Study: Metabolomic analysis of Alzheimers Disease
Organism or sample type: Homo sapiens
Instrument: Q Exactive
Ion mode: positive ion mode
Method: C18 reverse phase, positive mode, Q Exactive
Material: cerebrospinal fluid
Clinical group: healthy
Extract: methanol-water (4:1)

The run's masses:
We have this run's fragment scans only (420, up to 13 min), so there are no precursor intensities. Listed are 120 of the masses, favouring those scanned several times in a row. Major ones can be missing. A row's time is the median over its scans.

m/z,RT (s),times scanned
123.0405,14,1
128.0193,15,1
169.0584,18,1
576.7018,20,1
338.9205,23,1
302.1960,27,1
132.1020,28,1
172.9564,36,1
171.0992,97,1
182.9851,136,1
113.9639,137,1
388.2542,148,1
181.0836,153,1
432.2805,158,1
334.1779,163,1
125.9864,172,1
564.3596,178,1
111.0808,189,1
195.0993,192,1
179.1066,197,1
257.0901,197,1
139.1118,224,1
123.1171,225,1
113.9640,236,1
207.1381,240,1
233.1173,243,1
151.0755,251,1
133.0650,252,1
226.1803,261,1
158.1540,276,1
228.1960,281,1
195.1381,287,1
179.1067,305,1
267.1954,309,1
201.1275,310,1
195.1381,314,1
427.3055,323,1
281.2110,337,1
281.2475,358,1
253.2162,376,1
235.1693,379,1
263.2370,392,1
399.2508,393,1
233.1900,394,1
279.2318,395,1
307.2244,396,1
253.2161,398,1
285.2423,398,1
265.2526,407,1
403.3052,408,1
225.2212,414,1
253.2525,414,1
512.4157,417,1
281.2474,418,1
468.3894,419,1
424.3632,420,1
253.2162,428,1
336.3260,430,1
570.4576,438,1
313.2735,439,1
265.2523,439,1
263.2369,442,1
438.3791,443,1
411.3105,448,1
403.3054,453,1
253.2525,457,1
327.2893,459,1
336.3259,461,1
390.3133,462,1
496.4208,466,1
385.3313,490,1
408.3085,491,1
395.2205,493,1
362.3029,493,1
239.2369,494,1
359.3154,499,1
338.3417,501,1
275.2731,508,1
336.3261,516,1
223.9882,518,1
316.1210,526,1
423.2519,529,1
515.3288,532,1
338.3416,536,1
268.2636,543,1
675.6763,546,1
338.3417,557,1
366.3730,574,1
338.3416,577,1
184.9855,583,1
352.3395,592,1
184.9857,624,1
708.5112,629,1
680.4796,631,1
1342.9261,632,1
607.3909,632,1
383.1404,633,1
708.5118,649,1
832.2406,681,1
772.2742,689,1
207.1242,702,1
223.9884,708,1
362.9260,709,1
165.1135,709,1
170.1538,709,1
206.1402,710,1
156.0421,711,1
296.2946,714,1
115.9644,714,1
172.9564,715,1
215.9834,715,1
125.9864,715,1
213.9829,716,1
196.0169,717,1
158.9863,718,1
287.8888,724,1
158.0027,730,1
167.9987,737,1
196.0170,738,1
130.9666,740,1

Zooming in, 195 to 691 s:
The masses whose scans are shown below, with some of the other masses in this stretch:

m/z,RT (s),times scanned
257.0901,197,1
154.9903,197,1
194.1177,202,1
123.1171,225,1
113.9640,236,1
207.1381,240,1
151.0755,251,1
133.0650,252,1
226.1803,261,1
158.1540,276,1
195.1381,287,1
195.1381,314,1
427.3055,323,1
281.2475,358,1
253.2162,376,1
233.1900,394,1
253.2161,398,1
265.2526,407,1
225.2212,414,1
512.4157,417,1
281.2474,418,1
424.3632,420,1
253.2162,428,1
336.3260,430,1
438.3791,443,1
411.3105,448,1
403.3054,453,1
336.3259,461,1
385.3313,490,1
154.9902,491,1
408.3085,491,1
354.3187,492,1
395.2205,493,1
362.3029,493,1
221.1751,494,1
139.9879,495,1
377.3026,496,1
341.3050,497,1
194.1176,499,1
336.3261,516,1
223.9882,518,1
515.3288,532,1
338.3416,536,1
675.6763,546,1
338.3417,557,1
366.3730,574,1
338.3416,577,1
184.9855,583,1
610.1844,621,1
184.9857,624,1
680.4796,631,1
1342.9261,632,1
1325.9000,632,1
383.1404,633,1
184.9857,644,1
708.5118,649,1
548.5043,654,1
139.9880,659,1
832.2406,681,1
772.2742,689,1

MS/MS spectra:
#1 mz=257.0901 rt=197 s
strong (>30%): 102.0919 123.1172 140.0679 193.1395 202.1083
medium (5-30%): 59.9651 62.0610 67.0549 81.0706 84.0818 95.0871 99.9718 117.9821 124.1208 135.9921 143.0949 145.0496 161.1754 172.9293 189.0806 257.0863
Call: Small ions: 102.0919 C5H12NO+, 81.0706 C6H9+. Formula: undetermined. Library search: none.

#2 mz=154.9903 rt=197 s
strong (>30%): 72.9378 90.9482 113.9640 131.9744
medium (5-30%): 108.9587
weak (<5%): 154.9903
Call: Likely inorganic or metal-containing ion.

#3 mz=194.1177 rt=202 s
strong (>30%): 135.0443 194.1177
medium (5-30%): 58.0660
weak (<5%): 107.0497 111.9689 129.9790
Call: [M]+ of C11H16NO2; best candidate, uncertain: (4-carboxyphenyl)methyl-trimethylazanium, C[N+](C)(C)Cc1ccc(C(=O)O)cc1.
Peak assignments:
  m/z 58.0660 C3H8N+
  m/z 107.0497 C7H7O+ (loss of C4H9NO)
  m/z 135.0443 C8H7O2+ (loss of C3H9N)
  m/z 194.1177 C11H16NO2+ precursor
Chance of each structure for C11H16NO2 [M]+:
  58% (4-carboxyphenyl)methyl-trimethylazanium, C[N+](C)(C)Cc1ccc(C(=O)O)cc1
  6% (3-carboxyphenyl)methyl-trimethylazanium, C[N+](C)(C)Cc1cccc(C(=O)O)c1
  36% something else

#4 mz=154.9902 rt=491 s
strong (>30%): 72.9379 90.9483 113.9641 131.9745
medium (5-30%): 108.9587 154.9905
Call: Likely inorganic or metal-containing ion.

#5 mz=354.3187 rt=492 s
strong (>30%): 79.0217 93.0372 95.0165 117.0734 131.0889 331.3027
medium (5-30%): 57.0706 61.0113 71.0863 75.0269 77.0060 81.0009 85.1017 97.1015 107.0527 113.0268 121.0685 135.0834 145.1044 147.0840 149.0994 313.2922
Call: Small ions: 97.1015 C7H13+, 85.1017 C6H13+, 71.0863 C5H11+. Formula: undetermined. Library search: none.

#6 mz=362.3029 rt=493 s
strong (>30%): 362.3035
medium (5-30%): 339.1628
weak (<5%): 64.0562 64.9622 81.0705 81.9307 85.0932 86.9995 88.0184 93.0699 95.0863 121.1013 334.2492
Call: Small ions: 121.1013 C9H13+, 95.0863 C7H11+, 93.0699 C7H9+, 81.0705 C6H9+. Formula: undetermined. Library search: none.

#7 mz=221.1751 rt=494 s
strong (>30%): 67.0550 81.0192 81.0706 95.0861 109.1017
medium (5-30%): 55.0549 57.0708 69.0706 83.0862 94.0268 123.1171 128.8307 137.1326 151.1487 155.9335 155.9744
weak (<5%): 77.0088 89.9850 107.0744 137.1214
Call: Candidate ion formulas, none certain: C11H25O4+ 0.51. The first would be C11H24O4 as [M+H]+. Assuming C11H25O4+: fragments: 137.1326 C10H17+, 123.1171 C9H15+, 109.1017 C8H13+, 95.0861 C7H11+, 83.0862 C6H11+, 81.0706 C6H9+, 69.0706 C5H9+, 67.0550 C5H7+, 57.0708 C4H9+, 55.0549 C4H7+. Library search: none.

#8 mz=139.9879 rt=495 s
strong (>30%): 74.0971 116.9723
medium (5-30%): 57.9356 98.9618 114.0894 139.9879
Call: Likely inorganic or metal-containing ion. This scan alone may not settle the call.

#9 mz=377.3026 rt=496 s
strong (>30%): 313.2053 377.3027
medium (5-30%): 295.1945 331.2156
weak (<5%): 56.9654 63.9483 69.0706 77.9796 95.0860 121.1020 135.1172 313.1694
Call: Small ions: 135.1172 C10H15+, 95.0860 C7H11+. Formula: undetermined. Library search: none.

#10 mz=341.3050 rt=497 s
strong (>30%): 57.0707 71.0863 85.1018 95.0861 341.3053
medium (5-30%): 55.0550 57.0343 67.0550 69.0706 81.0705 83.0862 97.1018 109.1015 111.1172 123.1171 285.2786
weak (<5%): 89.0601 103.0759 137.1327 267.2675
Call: Probably MG 18:0, C21H42O4, as [M+H-H2O]+.
Peak assignments:
  m/z 55.0550 C4H7+
  m/z 57.0343 C3H5O+
  m/z 57.0707 C4H9+
  m/z 67.0550 C5H7+
  m/z 69.0706 C5H9+
  m/z 71.0863 C5H11+
  m/z 81.0705 C6H9+
  m/z 83.0862 C6H11+
  m/z 85.1018 C6H13+
  m/z 95.0861 C7H11+
  m/z 97.1018 C7H13+
  m/z 103.0759 C5H11O2+
  m/z 109.1015 C8H13+
  m/z 111.1172 C8H15+
  m/z 123.1171 C9H15+
  m/z 137.1327 C10H17+
  m/z 341.3053 C21H41O3+ precursor

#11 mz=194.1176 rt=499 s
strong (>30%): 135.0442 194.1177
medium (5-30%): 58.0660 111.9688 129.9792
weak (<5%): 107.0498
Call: [M]+ of C11H16NO2; best candidate, uncertain: (4-carboxyphenyl)methyl-trimethylazanium, C[N+](C)(C)Cc1ccc(C(=O)O)cc1.
Peak assignments:
  m/z 58.0660 C3H8N+
  m/z 107.0498 C7H7O+ (loss of C4H9NO)
  m/z 135.0442 C8H7O2+ (loss of C3H9N)
  m/z 194.1177 C11H16NO2+ precursor
Chance of each structure for C11H16NO2 [M]+:
  58% (4-carboxyphenyl)methyl-trimethylazanium, C[N+](C)(C)Cc1ccc(C(=O)O)cc1
  6% (3-carboxyphenyl)methyl-trimethylazanium, C[N+](C)(C)Cc1cccc(C(=O)O)c1
  36% something else

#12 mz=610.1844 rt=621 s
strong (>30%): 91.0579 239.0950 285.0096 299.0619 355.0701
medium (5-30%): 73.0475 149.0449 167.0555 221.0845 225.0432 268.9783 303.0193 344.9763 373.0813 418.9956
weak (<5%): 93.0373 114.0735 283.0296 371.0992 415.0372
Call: Likely siloxane background ion.

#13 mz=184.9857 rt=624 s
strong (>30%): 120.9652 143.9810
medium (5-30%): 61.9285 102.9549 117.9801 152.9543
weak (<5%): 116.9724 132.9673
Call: Likely inorganic or metal-containing ion.

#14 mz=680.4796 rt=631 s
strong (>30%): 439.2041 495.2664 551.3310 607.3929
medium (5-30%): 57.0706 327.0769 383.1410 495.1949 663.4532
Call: [M+NH4]+ of C42H63O4P, probably Tris(2,4-di-tert-butylphenyl)phosphate, CC(C)(C)c1ccc(OP(=O)(Oc2ccc(C(C)(C)C)cc2C(C)(C)C)Oc2ccc(C(C)(C)C)cc2C(C)(C)C)c(C(C)(C)C)c1. Class: Organic phosphoric acids and derivatives.
Peak assignments:
  m/z 57.0706 C4H9+
  m/z 383.1410 C22H24O4P+
  m/z 439.2041 C26H32O4P+
  m/z 495.2664 C30H40O4P+
  m/z 551.3310 C34H48O4P+
  m/z 607.3929 C38H56O4P+ (loss of C4H11N)
Chance of each structure for C42H63O4P [M+NH4]+:
  84% Tris(2,4-di-tert-butylphenyl)phosphate, CC(C)(C)c1ccc(OP(=O)(Oc2ccc(C(C)(C)C)cc2C(C)(C)C)Oc2ccc(C(C)(C)C)cc2C(C)(C)C)c(C(C)(C)C)c1
  16% something else

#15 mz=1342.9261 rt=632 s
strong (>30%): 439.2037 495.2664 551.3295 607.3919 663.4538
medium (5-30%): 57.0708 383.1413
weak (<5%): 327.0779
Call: Appears at about the same time as scan 14, and the two masses fit one molecule, C42H63O4P, as [M+NH4]+ there and [2M+NH4]+ here. [2M+NH4]+ of C42H63O4P, probably Tris(2,4-di-tert-butylphenyl)phosphate, CC(C)(C)c1ccc(OP(=O)(Oc2ccc(C(C)(C)C)cc2C(C)(C)C)Oc2ccc(C(C)(C)C)cc2C(C)(C)C)c(C(C)(C)C)c1. Class: Organic phosphoric acids and derivatives. Another ion of the same compound would help confirm this.
Peak assignments:
  m/z 57.0708 C4H9+
  m/z 383.1413 C22H24O4P+

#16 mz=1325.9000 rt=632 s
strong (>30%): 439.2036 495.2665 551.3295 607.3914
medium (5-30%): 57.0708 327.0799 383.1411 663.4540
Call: Elutes with scan 14, and together they fit one molecule, C42H63O4P, as [M+NH4]+ there and [2M+H]+ here. [2M+H]+ of C42H63O4P, probably Tris(2,4-di-tert-butylphenyl)phosphate, CC(C)(C)c1ccc(OP(=O)(Oc2ccc(C(C)(C)C)cc2C(C)(C)C)Oc2ccc(C(C)(C)C)cc2C(C)(C)C)c(C(C)(C)C)c1. Class: Organic phosphoric acids and derivatives. Another ion of the same compound would help confirm this.
Peak assignments:
  m/z 57.0708 C4H9+
  m/z 327.0799 C18H16O4P+
  m/z 383.1411 C22H24O4P+

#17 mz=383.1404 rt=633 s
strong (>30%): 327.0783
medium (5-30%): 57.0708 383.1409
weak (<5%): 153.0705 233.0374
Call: [M+H]+ of C22H23O4P; a weak lead is (2-tert-butylphenyl) diphenyl phosphate, CC(C)(C)c1ccccc1OP(=O)(Oc1ccccc1)Oc1ccccc1 or something close to it.
Peak assignments:
  m/z 57.0708 C4H9+
  m/z 327.0783 C18H16O4P+ (loss of C4H8)
  m/z 383.1409 C22H24O4P+ precursor
Chance of each structure for C22H23O4P [M+H]+:
  31% (2-tert-butylphenyl) diphenyl phosphate, CC(C)(C)c1ccccc1OP(=O)(Oc1ccccc1)Oc1ccccc1
  22% (4-tert-butylphenyl) diphenyl phosphate, CC(C)(C)c1ccc(OP(=O)(Oc2ccccc2)Oc2ccccc2)cc1
  47% something else

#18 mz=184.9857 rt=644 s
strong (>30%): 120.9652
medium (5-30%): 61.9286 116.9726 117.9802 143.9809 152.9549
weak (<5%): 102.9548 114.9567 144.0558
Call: Likely inorganic or metal-containing ion.

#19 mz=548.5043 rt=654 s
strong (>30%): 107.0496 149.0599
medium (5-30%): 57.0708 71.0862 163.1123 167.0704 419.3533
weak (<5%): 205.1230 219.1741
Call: Likely Irganox 1076, CCCCCCCCCCCCCCCCCCOC(=O)CCc1cc(C(C)(C)C)c(O)c(C(C)(C)C)c1 or a close isomer (C35H62O3, [M+NH4]+). Class: Fatty Acyls.
Peak assignments:
  m/z 57.0708 C4H9+
  m/z 71.0862 C5H11+
  m/z 107.0496 C7H7O+
  m/z 149.0599 C9H9O2+
  m/z 163.1123 C11H15O+
  m/z 167.0704 C9H11O3+
  m/z 419.3533 C27H47O3+

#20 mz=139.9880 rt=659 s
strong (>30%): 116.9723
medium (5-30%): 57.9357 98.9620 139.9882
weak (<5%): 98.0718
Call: Likely nickel adduct ion: NiC4H6N2+.

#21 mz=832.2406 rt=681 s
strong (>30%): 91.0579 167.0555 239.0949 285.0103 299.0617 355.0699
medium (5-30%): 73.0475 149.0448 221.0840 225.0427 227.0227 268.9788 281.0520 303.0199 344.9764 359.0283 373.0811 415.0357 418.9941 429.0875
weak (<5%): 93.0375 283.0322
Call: Likely siloxane background ion.

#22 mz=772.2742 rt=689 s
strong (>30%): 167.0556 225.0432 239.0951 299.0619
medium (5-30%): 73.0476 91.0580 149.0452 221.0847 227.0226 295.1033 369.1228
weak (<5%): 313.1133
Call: Likely siloxane background ion.

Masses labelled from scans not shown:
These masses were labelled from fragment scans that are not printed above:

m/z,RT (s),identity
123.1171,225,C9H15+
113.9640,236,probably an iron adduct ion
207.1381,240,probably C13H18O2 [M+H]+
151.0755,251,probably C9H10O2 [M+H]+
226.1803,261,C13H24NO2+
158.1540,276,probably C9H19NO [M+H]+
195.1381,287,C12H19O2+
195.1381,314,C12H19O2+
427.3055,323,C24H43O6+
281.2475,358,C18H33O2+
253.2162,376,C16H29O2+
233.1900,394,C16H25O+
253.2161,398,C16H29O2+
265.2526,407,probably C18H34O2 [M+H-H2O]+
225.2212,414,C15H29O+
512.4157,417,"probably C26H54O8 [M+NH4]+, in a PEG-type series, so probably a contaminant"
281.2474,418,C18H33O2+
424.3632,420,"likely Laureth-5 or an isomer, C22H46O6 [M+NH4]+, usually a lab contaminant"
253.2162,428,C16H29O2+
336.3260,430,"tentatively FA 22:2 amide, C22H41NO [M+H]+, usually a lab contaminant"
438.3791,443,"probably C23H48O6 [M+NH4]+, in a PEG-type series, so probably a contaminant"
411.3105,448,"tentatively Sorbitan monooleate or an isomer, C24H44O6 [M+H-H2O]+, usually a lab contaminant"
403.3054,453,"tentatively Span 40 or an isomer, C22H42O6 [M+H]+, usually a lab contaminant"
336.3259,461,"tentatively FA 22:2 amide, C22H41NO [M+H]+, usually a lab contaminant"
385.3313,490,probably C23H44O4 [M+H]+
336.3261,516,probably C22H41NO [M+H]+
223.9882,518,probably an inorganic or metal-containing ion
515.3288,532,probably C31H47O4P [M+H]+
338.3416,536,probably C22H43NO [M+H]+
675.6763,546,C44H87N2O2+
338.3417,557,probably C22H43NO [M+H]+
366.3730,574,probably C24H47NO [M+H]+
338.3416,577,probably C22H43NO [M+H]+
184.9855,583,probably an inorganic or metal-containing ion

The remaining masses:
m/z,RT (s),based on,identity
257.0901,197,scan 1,unknown
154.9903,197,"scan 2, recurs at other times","probably an inorganic or metal-containing ion (perhaps background, or a peak's tail)"
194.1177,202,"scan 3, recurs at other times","tentatively (4-carboxyphenyl)methyl-trimethylazanium, C11H16NO2 [M]+, usually a lab contaminant (perhaps background, or a peak's tail)"
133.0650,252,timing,probably [M+H-H2O]+ of the molecule that gives 151.0755 (C9H10O2)
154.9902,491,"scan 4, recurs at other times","probably an inorganic or metal-containing ion (perhaps background, or a peak's tail)"
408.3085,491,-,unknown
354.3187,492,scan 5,unknown
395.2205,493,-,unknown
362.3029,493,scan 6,unknown
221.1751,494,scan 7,unknown
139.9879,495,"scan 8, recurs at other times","probably an inorganic or metal-containing ion (perhaps background, or a peak's tail)"
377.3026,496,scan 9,unknown
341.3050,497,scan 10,"likely MG 18:0, C21H42O4 [M+H-H2O]+"
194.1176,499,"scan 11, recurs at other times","tentatively (4-carboxyphenyl)methyl-trimethylazanium, C11H16NO2 [M]+, usually a lab contaminant (perhaps background, or a peak's tail)"
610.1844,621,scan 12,probably a siloxane background ion
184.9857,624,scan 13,probably an inorganic or metal-containing ion
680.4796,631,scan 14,"likely Tris(2,4-di-tert-butylphenyl)phosphate, C42H63O4P [M+NH4]+, usually a lab contaminant"
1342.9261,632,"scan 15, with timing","probably [2M+NH4]+ of the molecule that gives 680.4796 (likely Tris(2,4-di-tert-butylphenyl)phosphate), usually a lab contaminant"
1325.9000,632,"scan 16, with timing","probably [2M+H]+ of the molecule that gives 680.4796 (likely Tris(2,4-di-tert-butylphenyl)phosphate), usually a lab contaminant"
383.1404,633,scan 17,"tentatively (2-tert-butylphenyl) diphenyl phosphate or an isomer, C22H23O4P [M+H]+, usually a lab contaminant"
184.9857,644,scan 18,probably an inorganic or metal-containing ion
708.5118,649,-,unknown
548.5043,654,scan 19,"likely Irganox 1076 or an isomer, C35H62O3 [M+NH4]+, usually a lab contaminant"
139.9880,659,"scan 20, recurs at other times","probably a nickel adduct ion (perhaps background, or a peak's tail)"
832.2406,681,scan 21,probably a siloxane background ion
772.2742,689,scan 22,probably a siloxane background ion

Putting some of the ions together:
- At 251 s, 2 masses probably come from one molecule, C9H10O2: 151.0755 [M+H]+ and 133.0650 [M+H-H2O]+.
- At 631 s, 3 masses probably come from one molecule, likely Tris(2,4-di-tert-butylphenyl)phosphate (C42H63O4P), usually a lab contaminant: 680.4796 [M+NH4]+, 1325.9000 [2M+H]+ and 1342.9261 [2M+NH4]+.